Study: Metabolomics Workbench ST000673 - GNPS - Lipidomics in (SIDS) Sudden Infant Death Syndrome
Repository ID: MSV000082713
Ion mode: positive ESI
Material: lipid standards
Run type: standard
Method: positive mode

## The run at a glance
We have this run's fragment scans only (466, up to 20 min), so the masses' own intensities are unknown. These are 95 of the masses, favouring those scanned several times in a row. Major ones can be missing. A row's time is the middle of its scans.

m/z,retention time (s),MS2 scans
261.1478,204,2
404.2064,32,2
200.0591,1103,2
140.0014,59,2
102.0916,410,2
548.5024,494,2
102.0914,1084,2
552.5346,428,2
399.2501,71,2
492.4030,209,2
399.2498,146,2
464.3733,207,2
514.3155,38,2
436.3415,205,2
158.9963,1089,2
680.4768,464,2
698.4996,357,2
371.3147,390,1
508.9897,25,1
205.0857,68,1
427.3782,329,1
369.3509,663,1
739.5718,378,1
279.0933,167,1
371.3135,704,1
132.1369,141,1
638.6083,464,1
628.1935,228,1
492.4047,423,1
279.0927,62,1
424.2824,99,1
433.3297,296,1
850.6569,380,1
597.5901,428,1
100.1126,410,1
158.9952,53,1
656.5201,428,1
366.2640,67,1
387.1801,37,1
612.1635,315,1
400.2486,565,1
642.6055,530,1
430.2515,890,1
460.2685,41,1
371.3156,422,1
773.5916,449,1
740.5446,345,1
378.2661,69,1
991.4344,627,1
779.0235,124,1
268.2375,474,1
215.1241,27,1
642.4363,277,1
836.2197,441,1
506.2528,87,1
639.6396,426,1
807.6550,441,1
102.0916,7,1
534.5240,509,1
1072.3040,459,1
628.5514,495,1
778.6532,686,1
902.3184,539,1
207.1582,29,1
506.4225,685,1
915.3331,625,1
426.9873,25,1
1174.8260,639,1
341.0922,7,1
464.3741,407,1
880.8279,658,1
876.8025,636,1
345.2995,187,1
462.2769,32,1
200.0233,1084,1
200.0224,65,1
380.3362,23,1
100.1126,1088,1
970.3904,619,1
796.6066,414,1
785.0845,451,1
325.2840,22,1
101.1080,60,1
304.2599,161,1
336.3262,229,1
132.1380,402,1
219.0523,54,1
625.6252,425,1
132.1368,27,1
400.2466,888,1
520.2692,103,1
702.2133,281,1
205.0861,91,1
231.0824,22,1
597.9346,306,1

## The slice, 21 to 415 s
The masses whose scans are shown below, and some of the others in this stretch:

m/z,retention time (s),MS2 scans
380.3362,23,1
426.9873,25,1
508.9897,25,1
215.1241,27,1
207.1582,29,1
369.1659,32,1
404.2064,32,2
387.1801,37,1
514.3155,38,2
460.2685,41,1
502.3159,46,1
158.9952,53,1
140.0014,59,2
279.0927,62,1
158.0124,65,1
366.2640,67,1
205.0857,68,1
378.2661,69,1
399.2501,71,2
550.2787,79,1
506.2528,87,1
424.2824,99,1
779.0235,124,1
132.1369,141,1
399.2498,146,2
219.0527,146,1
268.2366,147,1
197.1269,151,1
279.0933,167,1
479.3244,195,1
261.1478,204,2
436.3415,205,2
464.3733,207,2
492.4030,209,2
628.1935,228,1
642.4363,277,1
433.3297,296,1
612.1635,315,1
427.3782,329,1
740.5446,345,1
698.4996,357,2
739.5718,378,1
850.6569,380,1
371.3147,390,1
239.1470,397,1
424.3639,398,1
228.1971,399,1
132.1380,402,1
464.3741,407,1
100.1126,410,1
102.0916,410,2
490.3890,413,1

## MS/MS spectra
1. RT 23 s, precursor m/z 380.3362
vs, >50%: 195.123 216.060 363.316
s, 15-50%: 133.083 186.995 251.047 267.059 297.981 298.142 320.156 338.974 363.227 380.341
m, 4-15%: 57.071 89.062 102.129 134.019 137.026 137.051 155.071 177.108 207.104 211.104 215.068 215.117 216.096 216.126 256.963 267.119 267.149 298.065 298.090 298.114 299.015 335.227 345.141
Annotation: Tentatively 3,6,9,12-Tetraoxatetracosan-1-ol, CCCCCCCCCCCCOCCOCCOCCOCCO or a related isomer (C20H42O5, [M+NH4]+).

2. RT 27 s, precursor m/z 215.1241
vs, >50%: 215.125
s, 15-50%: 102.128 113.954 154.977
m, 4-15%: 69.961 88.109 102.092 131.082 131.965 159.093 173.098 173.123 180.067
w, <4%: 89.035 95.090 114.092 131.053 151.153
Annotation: Unassigned.

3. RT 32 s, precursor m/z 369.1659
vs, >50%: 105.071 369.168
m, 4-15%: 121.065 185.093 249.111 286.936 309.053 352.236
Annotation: Tentative formulas, best first: C15H30O8P+, score 0.29. Small ions: 105.071 C8H9+.

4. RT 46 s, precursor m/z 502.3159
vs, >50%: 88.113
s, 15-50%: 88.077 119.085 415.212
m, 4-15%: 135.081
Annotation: Small ions: 135.081 C9H11O+, 119.085 C9H11+.

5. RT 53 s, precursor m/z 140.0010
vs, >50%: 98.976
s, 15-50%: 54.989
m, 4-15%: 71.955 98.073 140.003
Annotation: Reads as inorganic or metal-containing ion. Estimated probability 0.80.

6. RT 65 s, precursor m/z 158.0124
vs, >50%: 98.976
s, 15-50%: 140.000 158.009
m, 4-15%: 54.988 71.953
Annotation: Reads as inorganic or metal-containing ion. Estimated probability 0.80.

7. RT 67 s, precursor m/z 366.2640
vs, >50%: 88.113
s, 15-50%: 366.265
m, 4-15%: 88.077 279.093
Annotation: Tentative formulas, best first: C21H36NO4+, score 0.54. The first would be C21H35NO4 as [M+H]+. Small ions: 88.113 C5H14N+.

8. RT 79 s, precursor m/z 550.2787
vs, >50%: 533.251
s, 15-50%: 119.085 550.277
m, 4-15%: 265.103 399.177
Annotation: Ion formula probably C32H40NO7+. Estimated probability 0.58.
Fragment ions:
  m/z 119.085 C9H11+
  m/z 533.251 C32H37O7+
  m/z 550.277 C32H40NO7+ precursor

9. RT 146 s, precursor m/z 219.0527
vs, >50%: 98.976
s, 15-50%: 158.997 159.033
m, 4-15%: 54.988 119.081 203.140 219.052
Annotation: Reads as metal adduct ion. Estimated probability 0.60.

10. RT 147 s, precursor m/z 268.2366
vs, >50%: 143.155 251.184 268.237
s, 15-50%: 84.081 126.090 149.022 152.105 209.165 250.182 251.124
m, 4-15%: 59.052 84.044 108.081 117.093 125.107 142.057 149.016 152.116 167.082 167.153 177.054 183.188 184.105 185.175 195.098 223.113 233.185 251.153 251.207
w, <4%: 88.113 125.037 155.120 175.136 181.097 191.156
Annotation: Small ions: 143.155 C8H19N2+, 125.107 C7H13N2+, 84.081 C5H10N+, 84.044 C4H6NO+. Often a marker: 84.081 (lysine or pipecolate immonium); isomers are possible.

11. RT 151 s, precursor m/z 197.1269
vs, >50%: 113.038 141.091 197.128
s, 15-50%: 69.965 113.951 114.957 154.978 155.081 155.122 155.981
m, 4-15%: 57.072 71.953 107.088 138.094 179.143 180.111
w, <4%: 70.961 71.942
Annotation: Ion C10H17N2O2+, likely [M+H]+ of C10H16N2O2; structure open.

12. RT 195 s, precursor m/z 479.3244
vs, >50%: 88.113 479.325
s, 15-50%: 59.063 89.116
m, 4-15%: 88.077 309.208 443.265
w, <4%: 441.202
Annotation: Small ions: 88.113 C5H14N+, 88.077 C4H10NO+.

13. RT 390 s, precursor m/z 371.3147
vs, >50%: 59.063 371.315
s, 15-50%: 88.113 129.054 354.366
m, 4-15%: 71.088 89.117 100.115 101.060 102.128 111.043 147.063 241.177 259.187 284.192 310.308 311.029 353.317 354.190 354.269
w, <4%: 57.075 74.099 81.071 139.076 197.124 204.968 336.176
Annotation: Ion formula probably C22H43O4+.

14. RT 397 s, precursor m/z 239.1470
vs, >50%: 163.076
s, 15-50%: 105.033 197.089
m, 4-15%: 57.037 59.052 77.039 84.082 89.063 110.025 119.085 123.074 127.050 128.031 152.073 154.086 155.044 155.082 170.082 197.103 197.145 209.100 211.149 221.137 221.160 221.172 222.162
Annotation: Small ions: 119.085 C9H11+, 77.039 C6H5+.

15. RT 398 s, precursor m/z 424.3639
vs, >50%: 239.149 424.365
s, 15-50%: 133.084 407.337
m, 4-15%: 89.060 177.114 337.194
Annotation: Mass differences fit NH3 to 407.337. Small ions: 89.060 C4H9O2+.

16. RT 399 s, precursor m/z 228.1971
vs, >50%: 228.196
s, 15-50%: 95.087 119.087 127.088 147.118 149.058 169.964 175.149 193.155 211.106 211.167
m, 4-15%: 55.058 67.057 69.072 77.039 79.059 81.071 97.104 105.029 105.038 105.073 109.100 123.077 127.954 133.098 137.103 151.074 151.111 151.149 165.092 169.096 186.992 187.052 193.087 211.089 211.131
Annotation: Ion formula probably C13H26NO2+. The call may need more than this one scan.

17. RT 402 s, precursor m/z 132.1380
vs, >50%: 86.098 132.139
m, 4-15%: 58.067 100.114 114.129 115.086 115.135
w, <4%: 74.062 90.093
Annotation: Ion formula probably C7H18NO+. The call may need more than this one scan.

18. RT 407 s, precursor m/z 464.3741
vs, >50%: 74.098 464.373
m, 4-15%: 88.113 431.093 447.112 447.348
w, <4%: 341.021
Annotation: Mass differences fit NH3 to 447.348. Small ions: 88.113 C5H14N+.

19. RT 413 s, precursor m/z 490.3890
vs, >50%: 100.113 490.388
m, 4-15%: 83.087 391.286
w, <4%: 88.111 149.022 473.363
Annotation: Ion C30H52NO4+, likely [M+H]+ of C30H51NO4; structure open. Estimated probability 0.87.
Fragment ions:
  m/z 88.111 C5H14N+
  m/z 100.113 C6H14N+
  m/z 391.286 C24H39O4+
  m/z 473.363 C30H49O4+
  m/z 490.388 C30H52NO4+ precursor

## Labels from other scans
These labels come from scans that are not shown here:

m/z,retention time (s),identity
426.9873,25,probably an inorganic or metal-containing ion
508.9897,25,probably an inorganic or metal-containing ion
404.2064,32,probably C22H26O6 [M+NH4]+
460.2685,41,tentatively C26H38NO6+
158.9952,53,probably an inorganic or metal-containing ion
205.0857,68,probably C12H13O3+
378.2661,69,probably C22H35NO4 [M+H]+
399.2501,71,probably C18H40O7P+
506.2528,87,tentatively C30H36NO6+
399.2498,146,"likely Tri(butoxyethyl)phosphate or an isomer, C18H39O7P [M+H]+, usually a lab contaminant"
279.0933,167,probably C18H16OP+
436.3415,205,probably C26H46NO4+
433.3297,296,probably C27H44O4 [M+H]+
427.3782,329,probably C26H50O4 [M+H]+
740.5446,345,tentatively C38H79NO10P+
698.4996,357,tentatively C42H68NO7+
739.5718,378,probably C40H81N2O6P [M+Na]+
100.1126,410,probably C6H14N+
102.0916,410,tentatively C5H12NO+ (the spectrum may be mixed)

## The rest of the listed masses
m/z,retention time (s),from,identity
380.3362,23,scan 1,"tentatively 3,6,9,12-Tetraoxatetracosan-1-ol or an isomer, C20H42O5 [M+NH4]+, usually a lab contaminant"
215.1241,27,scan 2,unlabelled
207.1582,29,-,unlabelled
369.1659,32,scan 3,unlabelled
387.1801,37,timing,probably [M+H]+ of the molecule that gives 404.2064 (C22H26O6)
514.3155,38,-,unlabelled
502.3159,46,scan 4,unlabelled
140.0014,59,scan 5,probably an inorganic or metal-containing ion
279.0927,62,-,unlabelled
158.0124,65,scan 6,probably an inorganic or metal-containing ion
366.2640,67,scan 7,unlabelled
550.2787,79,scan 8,tentatively C32H40NO7+
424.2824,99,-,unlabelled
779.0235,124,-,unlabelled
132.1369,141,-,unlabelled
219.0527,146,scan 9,probably a metal adduct ion
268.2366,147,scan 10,unlabelled
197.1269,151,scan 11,probably C10H16N2O2 [M+H]+
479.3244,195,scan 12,unlabelled
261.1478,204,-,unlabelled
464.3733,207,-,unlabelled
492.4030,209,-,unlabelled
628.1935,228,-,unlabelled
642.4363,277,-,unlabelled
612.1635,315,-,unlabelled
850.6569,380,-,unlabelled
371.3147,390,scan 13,tentatively C22H43O4+
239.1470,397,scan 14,unlabelled
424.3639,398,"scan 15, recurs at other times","unlabelled (perhaps background, or a peak's tail)"
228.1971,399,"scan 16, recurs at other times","tentatively C13H26NO2+ (perhaps background, or a peak's tail)"
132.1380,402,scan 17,tentatively C7H18NO+
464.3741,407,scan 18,unlabelled
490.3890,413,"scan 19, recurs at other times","probably C30H51NO4 [M+H]+ (perhaps background, or a peak's tail)"

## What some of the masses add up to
- At 32 s, 2 masses probably come from one molecule, C22H26O6: 404.2064 [M+NH4]+ and 387.1801 [M+H]+.